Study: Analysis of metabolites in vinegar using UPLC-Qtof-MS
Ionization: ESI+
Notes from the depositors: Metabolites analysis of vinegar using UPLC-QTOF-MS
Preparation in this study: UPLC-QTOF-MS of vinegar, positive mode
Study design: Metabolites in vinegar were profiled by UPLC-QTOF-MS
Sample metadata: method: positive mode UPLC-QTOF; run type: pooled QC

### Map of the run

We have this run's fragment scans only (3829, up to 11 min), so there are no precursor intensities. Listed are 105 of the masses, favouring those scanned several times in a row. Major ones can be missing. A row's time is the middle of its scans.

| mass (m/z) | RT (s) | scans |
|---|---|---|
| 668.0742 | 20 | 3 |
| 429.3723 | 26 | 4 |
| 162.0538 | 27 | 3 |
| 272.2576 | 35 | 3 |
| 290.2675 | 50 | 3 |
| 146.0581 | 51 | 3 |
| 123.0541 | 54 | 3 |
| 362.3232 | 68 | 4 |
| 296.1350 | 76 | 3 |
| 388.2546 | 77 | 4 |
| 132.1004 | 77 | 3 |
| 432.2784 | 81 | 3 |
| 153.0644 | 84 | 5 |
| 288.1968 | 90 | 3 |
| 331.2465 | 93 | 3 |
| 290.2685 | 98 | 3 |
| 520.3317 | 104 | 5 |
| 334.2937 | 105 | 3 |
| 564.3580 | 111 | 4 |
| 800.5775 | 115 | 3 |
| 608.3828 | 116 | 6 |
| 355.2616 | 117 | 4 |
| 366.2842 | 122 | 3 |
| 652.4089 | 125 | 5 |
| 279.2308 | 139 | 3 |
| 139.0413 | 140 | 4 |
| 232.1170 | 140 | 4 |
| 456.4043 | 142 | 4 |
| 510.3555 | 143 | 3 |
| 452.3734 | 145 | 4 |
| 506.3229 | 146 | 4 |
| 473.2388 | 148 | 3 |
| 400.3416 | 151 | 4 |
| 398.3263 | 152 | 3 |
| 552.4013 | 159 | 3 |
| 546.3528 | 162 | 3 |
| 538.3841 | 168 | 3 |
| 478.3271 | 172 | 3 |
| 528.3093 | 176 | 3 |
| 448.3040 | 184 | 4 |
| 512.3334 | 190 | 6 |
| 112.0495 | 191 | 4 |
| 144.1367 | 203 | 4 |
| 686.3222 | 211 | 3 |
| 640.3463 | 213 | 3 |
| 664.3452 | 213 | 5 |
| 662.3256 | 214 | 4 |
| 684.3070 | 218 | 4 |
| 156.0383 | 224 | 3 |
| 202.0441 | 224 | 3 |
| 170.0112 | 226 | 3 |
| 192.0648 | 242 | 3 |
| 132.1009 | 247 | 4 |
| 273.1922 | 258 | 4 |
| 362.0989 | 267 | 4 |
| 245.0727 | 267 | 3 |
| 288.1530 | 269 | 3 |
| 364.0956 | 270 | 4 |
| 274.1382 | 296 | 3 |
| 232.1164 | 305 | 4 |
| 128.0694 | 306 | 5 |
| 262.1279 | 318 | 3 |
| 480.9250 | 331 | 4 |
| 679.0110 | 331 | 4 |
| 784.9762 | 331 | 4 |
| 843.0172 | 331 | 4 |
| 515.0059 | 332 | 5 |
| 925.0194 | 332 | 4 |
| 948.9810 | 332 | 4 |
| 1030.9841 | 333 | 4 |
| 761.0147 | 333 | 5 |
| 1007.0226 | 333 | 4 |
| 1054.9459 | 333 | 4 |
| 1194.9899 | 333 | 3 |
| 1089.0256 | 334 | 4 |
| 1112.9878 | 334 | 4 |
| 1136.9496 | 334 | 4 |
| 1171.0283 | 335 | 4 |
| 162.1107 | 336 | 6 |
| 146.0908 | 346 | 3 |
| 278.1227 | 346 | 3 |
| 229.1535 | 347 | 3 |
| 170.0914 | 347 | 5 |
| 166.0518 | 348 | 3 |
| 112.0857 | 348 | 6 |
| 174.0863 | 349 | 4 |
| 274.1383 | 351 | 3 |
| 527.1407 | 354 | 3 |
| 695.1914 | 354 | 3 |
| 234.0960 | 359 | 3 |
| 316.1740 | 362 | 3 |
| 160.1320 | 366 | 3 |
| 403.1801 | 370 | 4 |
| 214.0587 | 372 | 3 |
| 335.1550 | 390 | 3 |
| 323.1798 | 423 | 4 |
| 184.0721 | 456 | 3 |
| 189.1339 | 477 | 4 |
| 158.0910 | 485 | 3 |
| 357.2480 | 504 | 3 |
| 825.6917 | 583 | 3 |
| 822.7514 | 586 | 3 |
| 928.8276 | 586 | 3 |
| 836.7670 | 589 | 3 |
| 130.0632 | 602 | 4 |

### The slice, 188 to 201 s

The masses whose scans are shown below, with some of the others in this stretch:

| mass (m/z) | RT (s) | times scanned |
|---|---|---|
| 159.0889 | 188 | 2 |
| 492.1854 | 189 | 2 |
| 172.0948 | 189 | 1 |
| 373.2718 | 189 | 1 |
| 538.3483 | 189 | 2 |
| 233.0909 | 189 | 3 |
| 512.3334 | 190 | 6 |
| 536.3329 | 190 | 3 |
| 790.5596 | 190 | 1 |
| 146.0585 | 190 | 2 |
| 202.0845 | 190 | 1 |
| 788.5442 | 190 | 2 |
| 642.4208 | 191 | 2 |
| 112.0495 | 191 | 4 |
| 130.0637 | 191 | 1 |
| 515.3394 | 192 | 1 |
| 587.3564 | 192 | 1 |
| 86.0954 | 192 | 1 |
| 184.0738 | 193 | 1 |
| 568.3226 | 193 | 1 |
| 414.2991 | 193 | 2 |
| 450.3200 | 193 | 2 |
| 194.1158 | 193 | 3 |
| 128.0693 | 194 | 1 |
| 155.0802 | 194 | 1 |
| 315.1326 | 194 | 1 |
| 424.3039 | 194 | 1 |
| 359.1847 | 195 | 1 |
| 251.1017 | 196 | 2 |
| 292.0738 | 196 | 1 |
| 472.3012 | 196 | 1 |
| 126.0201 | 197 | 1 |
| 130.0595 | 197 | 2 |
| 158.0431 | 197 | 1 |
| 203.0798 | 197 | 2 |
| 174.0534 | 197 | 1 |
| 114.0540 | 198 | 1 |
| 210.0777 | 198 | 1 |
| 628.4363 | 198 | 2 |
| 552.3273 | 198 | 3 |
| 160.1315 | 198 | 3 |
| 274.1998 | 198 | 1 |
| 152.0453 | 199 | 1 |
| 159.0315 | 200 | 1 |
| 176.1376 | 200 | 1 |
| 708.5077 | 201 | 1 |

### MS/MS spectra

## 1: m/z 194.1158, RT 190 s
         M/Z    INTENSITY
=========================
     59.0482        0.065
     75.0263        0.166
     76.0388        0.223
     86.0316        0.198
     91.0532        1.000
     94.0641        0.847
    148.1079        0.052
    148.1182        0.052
Ion C11H16NO2+, likely [M+H]+ of C11H15NO2; structure open. Estimated probability 0.79.
Assigned peaks:
- 59.0482 C3H7O+ (C8H9NO lost)
- 76.0388 C2H6NO2+ (C9H10 lost)
- 91.0532 C7H7+ (C4H9NO2 lost)
- 94.0641 C6H8N+ (C5H8O2 lost)

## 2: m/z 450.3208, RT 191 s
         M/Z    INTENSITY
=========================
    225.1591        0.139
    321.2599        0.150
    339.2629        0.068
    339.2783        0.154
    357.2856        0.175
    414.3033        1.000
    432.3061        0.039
Likely glycodeoxycholic acid, CC(CCC(=O)NCC(=O)O)C1CCC2C3CCC4CC(O)CCC4(C)C3CC(O)C12C or a close isomer (C26H43NO5, [M+H]+). Estimated probability 0.87. Likely class: Steroids and steroid derivatives.
Assigned peaks:
- 339.2629 C24H35O+
- 414.3033 C26H40NO3+ (2 H2O lost)
Possible structures for C26H43NO5 [M+H]+ (probability):
- glycodeoxycholic acid, CC(CCC(=O)NCC(=O)O)C1CCC2C3CCC4CC(O)CCC4(C)C3CC(O)C12C 0.15
- Glycoursodeoxycholic acid, CC(CCC(=O)NCC(=O)O)C1CCC2C3C(O)CC4CC(O)CCC4(C)C3CCC12C 0.06
- not listed 0.79

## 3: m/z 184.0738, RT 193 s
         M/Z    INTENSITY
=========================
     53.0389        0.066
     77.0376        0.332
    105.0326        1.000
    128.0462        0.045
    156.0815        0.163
Ion formula probably C12H10NO+. Another ion of the same compound would help confirm this. Estimated probability 0.72.
Assigned peaks:
- 53.0389 C4H5+ (C8H5NO lost)
- 77.0376 C6H5+ (C6H5NO lost)
- 105.0326 C7H5O+ (C5H5N lost)
- 156.0815 C11H10N+ (CO lost)

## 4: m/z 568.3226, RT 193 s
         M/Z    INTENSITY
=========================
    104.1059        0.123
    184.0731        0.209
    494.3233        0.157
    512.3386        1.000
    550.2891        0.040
Losses from the precursor: C2H2O3 to 494.3233. Low-mass fragments fit 104.1059 C5H14NO+. Ranked ion formulas (unconfirmed): C33H46NO7+, score 0.23; C30H50NO7S+, score 0.09. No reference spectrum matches.

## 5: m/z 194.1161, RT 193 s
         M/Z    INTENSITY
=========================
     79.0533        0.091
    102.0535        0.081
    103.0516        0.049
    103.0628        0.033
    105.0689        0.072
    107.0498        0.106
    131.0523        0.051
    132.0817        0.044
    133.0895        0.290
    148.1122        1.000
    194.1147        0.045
Ion C11H16NO2+, likely [M+H]+ of C11H15NO2; structure open. A better scan would help confirm this. Estimated probability 0.88.
Assigned peaks:
- 79.0533 C6H7+ (C5H9NO2 lost)
- 102.0535 C4H8NO2+ (C7H8 lost)
- 105.0689 C8H9+ (C3H7NO2 lost)
- 107.0498 C7H7O+ (C4H9NO lost)
- 132.0817 C9H10N+ (C2H6O2 lost)
- 148.1122 C10H14N+ (CH2O2 lost)
- 194.1147 C11H16NO2+ precursor
Possible structures for C11H15NO2 [M+H]+ (probability):
- N,N-Dimethyl-phenylalanine, CN(C)C(Cc1ccccc1)C(=O)O 0.28
- not listed 0.72

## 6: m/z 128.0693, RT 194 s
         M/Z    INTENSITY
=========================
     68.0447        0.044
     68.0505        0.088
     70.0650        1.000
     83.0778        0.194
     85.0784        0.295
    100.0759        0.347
Ion formula C6H10NO2+; adduct and structure open. May be an in-source fragment. Estimated probability 0.99.
Assigned peaks:
- 68.0505 C4H6N+ (C2H4O2 lost)
- 70.0650 C4H8N+ (C2H2O2 lost)
- 100.0759 C5H10NO+ (CO lost)

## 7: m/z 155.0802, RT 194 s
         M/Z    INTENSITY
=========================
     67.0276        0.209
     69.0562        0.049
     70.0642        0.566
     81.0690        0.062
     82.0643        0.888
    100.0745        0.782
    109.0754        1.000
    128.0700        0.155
Likely 1-(cyanomethyl)pyrrolidine-2-carboxylic acid, N#CCN1CCCC1C(=O)O (C7H10N2O2, [M+H]+). Estimated probability 0.70. Likely class: Carboxylic acids and derivatives.
Assigned peaks:
- 67.0276 C3H3N2+ (C4H8O2 lost)
- 70.0642 C4H8N+ pyrrolinium (proline/pyrrolidine immonium)
- 81.0690 C6H9+ (CH2N2O2 lost)
- 82.0643 C5H8N+ (C2H3NO2 lost)
- 100.0745 C5H10NO+ (C2HNO lost)
- 109.0754 C6H9N2+ (CH2O2 lost)
- 128.0700 C6H10NO2+ (HCN lost)
Possible structures for C7H10N2O2 [M+H]+ (probability):
- 1-(cyanomethyl)pyrrolidine-2-carboxylic acid, N#CCN1CCCC1C(=O)O 0.70
- not listed 0.30

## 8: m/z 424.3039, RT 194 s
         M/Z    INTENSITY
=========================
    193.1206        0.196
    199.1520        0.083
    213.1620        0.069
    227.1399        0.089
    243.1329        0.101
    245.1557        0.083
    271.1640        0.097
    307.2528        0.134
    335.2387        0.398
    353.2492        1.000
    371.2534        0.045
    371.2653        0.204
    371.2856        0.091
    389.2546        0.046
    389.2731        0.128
Ion formula C24H42NO5+; adduct and structure open. Estimated probability 0.92. Likely class: Steroids and steroid derivatives.
Assigned peaks:
- 193.1206 C12H17O2+
- 213.1620 C16H21+
- 227.1399 C16H19O+
- 335.2387 C24H31O+
- 353.2492 C24H33O2+
- 371.2534 C24H35O3+ (2 H2O + NH3 lost)

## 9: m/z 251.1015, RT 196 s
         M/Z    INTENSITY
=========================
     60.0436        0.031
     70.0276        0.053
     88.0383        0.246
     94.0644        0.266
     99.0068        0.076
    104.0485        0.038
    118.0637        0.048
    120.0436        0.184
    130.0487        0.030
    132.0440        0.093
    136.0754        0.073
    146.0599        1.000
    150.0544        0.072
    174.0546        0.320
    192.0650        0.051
Level 3: C12H14N2O4 | [M+H]+ | CC(=O)NC(CC(=O)c1ccccc1N)C(=O)O or isomer.
Assigned peaks:
- 60.0436 C2H6NO+ (C10H9NO3 lost)
- 70.0276 C3H4NO+ (C9H11NO3 lost)
- 88.0383 C3H6NO2+ (C9H9NO2 lost)
- 94.0644 C6H8N+ (C6H7NO4 lost)
- 99.0068 C4H3O3+ (C8H12N2O lost)
- 104.0485 C7H6N+ (C5H9NO4 lost)
- 120.0436 C7H6NO+ (C5H9NO3 lost)
- 130.0487 C5H8NO3+ (C7H7NO lost)
- 132.0440 C8H6NO+ (C4H9NO3 lost)
- 136.0754 C8H10NO+ (C4H5NO3 lost)
- 146.0599 C9H8NO+ (C3H7NO3 lost)
- 150.0544 C8H8NO2+ (C4H7NO2 lost)
- 174.0546 C10H8NO2+ (C2H7NO2 lost)
- 192.0650 C10H10NO3+ (C2H5NO lost)

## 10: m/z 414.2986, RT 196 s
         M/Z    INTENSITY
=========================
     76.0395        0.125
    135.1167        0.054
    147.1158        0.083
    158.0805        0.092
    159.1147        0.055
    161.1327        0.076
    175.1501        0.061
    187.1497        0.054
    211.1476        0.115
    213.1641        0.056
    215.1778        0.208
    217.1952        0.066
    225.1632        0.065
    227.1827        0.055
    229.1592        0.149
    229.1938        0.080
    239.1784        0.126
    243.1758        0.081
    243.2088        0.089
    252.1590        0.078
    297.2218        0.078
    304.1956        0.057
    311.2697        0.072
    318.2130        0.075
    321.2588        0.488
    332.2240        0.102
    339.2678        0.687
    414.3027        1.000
Appears at about the same time as scan 2, and the two masses fit one molecule, C26H43NO5, as [M+H]+ there and [M+H-2H2O]+ here. The ion is then C26H40NO3+.
Assigned peaks:
- 76.0395 C2H6NO2+
- 135.1167 C10H15+
- 147.1158 C11H15+
- 158.0805 C7H12NO3+
- 159.1147 C12H15+
- 161.1327 C12H17+
- 211.1476 C16H19+
- 213.1641 C16H21+
- 215.1778 C16H23+ (C10H17NO3 lost)
- 217.1952 C16H25+ (C10H15NO3 lost)
- 225.1632 C17H21+ (C9H19NO3 lost)
- 229.1592 C16H21O+ (C10H19NO2 lost)
- 229.1938 C17H25+ (C9H15NO3 lost)
- 239.1784 C18H23+ (C8H17NO3 lost)
- 243.1758 C17H23O+ (C9H17NO2 lost)
- 243.2088 C18H27+ (C8H13NO3 lost)
- 252.1590 C14H22NO3+ (C12H18 lost)
- 297.2218 C21H29O+ (C5H11NO2 lost)
- 311.2697 C23H35+ (C3H5NO3 lost)
- 321.2588 C24H33+ (C2H7NO3 lost)
- 332.2240 C20H30NO3+ (C6H10 lost)
- 339.2678 C24H35O+ (C2H5NO2 lost)
- 414.3027 C26H40NO3+ precursor

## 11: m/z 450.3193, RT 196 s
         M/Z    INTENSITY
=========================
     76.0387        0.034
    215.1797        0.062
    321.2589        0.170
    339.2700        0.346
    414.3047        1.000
Ion formula C26H44NO5+; adduct and structure open.

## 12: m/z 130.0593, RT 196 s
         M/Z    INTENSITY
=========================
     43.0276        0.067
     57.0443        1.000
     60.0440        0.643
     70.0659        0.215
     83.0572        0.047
Ion C4H8N3O2+, likely [M+H]+ of C4H7N3O2; structure open. Estimated probability 0.96.
Assigned peaks:
- 57.0443 C2H5N2+ (C2H3NO2 lost)
- 60.0440 C2H6NO+ (C2H2N2O lost)
Possible structures for C4H7N3O2 [M+H]+ (probability):
- 2-amino-4-hydroxy-3-methyl-4H-imidazol-5-one, CN1C(=N)NC(=O)C1O 0.33
- 5-hydroxy-2-methyliminoimidazolidin-4-one, CN=C1NC(=O)C(O)N1 0.04
- not listed 0.63

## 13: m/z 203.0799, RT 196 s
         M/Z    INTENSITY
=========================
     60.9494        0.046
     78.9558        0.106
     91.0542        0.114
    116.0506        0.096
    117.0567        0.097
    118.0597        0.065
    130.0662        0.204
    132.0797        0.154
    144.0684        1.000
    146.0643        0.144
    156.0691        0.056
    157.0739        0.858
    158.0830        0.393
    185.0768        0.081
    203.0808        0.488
C11H11N2O2+ fits the precursor's mass; [M+H]+ of C11H10N2O2. Structure not assigned.
Assigned peaks:
- 91.0542 C7H7+ (C4H4N2O2 lost)
- 116.0506 C8H6N+ (C3H5NO2 lost)
- 130.0662 C9H8N+ (C2H3NO2 lost)
- 132.0797 C9H10N+ (C2HNO2 lost)
- 157.0739 C10H9N2+ (CH2O2 lost)
- 203.0808 C11H11N2O2+ precursor

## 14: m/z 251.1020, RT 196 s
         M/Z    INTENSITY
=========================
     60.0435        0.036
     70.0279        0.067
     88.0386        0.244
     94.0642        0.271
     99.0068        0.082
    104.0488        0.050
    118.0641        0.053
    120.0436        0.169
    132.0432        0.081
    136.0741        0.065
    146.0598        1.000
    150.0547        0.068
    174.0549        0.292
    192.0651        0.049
Level 2: C12H14N2O4 | [M+H]+ | CC(=O)NC(CC(=O)c1ccccc1N)C(=O)O.
Assigned peaks:
- 60.0435 C2H6NO+ (C10H9NO3 lost)
- 70.0279 C3H4NO+ (C9H11NO3 lost)
- 88.0386 C3H6NO2+ (C9H9NO2 lost)
- 94.0642 C6H8N+ (piece *c1ccccc1N)
- 99.0068 C4H3O3+ (C8H12N2O lost)
- 104.0488 C7H6N+ (C5H9NO4 lost)
- 120.0436 C7H6NO+ (piece *C(=O)c1ccccc1N)
- 132.0432 C8H6NO+ (C4H9NO3 lost)
- 136.0741 C8H10NO+ (piece *CC(=O)c1ccccc1N)
- 146.0598 C9H8NO+ (C3H7NO3 lost)
- 150.0547 C8H8NO2+ (C4H7NO2 lost)
- 174.0549 C10H8NO2+ (C2H7NO2 lost)
- 192.0651 C10H10NO3+ (piece *C(CC(=O)c1ccccc1N)C(=O)O)

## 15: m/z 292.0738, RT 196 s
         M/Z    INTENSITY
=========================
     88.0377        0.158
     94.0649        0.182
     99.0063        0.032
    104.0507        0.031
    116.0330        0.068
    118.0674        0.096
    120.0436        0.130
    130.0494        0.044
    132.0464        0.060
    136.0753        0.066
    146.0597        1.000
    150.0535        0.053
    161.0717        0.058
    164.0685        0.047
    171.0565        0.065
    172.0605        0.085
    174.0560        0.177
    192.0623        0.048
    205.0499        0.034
Ranked ion formulas (unconfirmed): C13H14N3O3S+, score 0.84. Top candidate: [M+H]+ of C13H13N3O3S. If C13H14N3O3S+: fragments: 164.0685 C9H10NO2+, 161.0717 C9H9N2O+, 150.0535 C8H8NO2+, 146.0597 C9H8NO+, 136.0753 C8H10NO+, 132.0464 C5H10NOS+, 130.0494 C5H8NO3+, 120.0436 C7H6NO+, 116.0330 C4H6NO3+, 94.0649 C6H8N+, 88.0377 C3H6NO2+. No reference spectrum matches.

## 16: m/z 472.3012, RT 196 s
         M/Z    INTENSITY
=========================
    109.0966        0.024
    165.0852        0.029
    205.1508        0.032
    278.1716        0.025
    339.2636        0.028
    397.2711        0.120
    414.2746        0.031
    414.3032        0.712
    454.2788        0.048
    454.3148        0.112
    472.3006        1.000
Elutes with scan 2, and the two masses fit one molecule, C26H43NO5, as [M+H]+ there and [M+Na]+ here. From this scan alone: [M+Na]+ of C26H43NO5; a weak lead is Glycoursodeoxycholic acid, CC(CCC(=O)NCC(=O)O)C1CCC2C3C(O)CC4CC(O)CCC4(C)C3CCC12C or something close to it. Estimated probability 0.66. Likely class: Steroids and steroid derivatives.
Assigned peaks:
- 414.3032 C26H40NO3+
- 472.3006 C26H43NNaO5+ precursor
Possible structures for C26H43NO5 [M+Na]+ (probability):
- Glycoursodeoxycholic acid, CC(CCC(=O)NCC(=O)O)C1CCC2C3C(O)CC4CC(O)CCC4(C)C3CCC12C 0.49
- glycodeoxycholic acid, CC(CCC(=O)NCC(=O)O)C1CCC2C3CCC4CC(O)CCC4(C)C3CC(O)C12C 0.10
- not listed 0.41

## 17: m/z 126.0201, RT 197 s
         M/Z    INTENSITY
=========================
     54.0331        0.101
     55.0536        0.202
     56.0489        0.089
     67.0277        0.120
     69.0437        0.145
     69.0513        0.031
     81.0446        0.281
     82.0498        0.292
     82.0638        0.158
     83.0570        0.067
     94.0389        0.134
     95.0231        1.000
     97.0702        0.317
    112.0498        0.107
Formula: undetermined. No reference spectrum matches.

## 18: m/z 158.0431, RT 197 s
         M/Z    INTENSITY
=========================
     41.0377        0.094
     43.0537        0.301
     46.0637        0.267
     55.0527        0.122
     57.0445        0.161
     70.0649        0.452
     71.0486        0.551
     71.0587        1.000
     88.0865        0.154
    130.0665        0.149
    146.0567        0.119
Low-mass fragments fit 70.0649 C4H8N+, 55.0527 C4H7+, 43.0537 C3H7+, 41.0377 C3H5+. Commonly read as 70.0649 (proline immonium), though other structures fit. Formula: undetermined. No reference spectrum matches.

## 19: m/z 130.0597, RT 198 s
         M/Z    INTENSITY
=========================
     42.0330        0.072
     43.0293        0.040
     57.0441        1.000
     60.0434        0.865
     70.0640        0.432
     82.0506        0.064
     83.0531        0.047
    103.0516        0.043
Ion C4H8N3O2+, likely [M+H]+ of C4H7N3O2; structure open. Estimated probability 0.95.
Assigned peaks:
- 42.0330 C2H4N+ (C2H4N2O2 lost)
- 57.0441 C2H5N2+ (C2H3NO2 lost)
- 60.0434 C2H6NO+ (C2H2N2O lost)
- 103.0516 C3H7N2O2+ (HCN lost)
Possible structures for C4H7N3O2 [M+H]+ (probability):
- 2-amino-4-hydroxy-3-methyl-4H-imidazol-5-one, CN1C(=N)NC(=O)C1O 0.33
- 5-hydroxy-2-methyliminoimidazolidin-4-one, CN=C1NC(=O)C(O)N1 0.04
- not listed 0.63

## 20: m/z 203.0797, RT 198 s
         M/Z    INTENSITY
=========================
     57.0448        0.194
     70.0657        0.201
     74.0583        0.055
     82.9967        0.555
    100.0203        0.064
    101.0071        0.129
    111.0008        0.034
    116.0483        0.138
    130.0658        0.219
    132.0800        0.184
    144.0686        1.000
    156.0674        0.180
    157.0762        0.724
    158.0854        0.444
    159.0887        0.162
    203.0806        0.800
Ion formula probably C11H11N2O2+. Estimated probability 0.55.
Assigned peaks:
- 57.0448 C2H5N2+ (C9H6O2 lost)
- 116.0483 C8H6N+ (C3H5NO2 lost)
- 130.0658 C9H8N+ (C2H3NO2 lost)
- 132.0800 C9H10N+ (C2HNO2 lost)
- 157.0762 C10H9N2+ (CH2O2 lost)
- 203.0806 C11H11N2O2+ precursor

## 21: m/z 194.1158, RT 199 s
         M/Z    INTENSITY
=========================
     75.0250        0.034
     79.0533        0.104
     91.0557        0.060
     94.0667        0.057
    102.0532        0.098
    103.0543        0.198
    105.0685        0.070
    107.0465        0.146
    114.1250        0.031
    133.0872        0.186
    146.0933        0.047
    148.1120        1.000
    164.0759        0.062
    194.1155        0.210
Ion C11H16NO2+, likely [M+H]+ of C11H15NO2; structure open. Estimated probability 0.90.
Assigned peaks:
- 79.0533 C6H7+ (C5H9NO2 lost)
- 91.0557 C7H7+ (C4H9NO2 lost)
- 102.0532 C4H8NO2+ (C7H8 lost)
- 103.0543 C8H7+ (C3H9NO2 lost)
- 105.0685 C8H9+ (C3H7NO2 lost)
- 148.1120 C10H14N+ (CH2O2 lost)
- 194.1155 C11H16NO2+ precursor
Possible structures for C11H15NO2 [M+H]+ (probability):
- N,N-Dimethyl-phenylalanine, CN(C)C(Cc1ccccc1)C(=O)O 0.34
- not listed 0.66

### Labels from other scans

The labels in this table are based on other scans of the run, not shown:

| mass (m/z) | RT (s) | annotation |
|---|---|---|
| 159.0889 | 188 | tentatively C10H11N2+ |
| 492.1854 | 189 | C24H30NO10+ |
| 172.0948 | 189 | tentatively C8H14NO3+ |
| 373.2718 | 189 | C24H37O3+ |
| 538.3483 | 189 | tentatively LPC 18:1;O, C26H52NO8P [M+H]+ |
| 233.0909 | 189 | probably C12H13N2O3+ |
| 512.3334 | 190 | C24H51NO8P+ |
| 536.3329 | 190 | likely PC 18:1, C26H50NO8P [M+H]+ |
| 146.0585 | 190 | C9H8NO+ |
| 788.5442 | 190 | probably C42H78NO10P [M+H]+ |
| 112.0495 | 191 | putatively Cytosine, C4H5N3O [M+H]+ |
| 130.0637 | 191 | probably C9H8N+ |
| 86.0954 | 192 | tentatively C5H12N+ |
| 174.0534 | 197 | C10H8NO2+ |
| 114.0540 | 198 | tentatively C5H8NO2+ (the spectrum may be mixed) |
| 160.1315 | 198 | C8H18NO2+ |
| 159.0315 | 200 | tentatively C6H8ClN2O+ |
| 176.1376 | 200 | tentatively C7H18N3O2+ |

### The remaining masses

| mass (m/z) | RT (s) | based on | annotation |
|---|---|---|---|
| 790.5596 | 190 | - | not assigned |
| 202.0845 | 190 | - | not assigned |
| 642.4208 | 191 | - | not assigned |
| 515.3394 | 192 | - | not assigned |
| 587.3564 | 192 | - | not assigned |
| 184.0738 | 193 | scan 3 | tentatively C12H10NO+ |
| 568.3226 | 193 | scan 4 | not assigned |
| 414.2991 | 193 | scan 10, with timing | probably [M+H-2H2O]+ of the molecule that gives 450.3200 (likely glycodeoxycholic acid or an isomer) |
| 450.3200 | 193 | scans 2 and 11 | likely glycodeoxycholic acid or an isomer, C26H43NO5 [M+H]+ |
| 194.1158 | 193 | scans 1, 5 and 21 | probably C11H15NO2 [M+H]+ |
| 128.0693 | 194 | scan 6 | C6H10NO2+ |
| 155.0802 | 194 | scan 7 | likely 1-(cyanomethyl)pyrrolidine-2-carboxylic acid, C7H10N2O2 [M+H]+ |
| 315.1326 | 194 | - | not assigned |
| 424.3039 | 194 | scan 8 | C24H42NO5+ |
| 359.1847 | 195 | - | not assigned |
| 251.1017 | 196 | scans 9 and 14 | putatively CC(=O)NC(CC(=O)c1ccccc1N)C(=O)O, C12H14N2O4 [M+H]+ |
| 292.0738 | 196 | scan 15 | not assigned |
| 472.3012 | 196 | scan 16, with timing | tentatively Glycoursodeoxycholic acid or an isomer, C26H43NO5 [M+Na]+, though it may just be [M+Na]+ of the molecule that gives 450.3200 (likely glycodeoxycholic acid or an isomer) |
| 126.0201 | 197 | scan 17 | not assigned |
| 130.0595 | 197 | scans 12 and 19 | probably C4H7N3O2 [M+H]+ |
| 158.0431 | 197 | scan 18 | not assigned |
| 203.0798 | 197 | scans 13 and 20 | probably C11H10N2O2 [M+H]+ |
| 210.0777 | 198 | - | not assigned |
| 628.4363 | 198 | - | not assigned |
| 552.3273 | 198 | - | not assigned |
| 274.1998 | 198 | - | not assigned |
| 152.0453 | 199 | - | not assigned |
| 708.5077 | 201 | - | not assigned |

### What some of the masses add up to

- At 193 s, 2 masses probably come from one molecule, likely glycodeoxycholic acid or an isomer (C26H43NO5): 450.3200 [M+H]+ and 414.2991 [M+H-2H2O]+.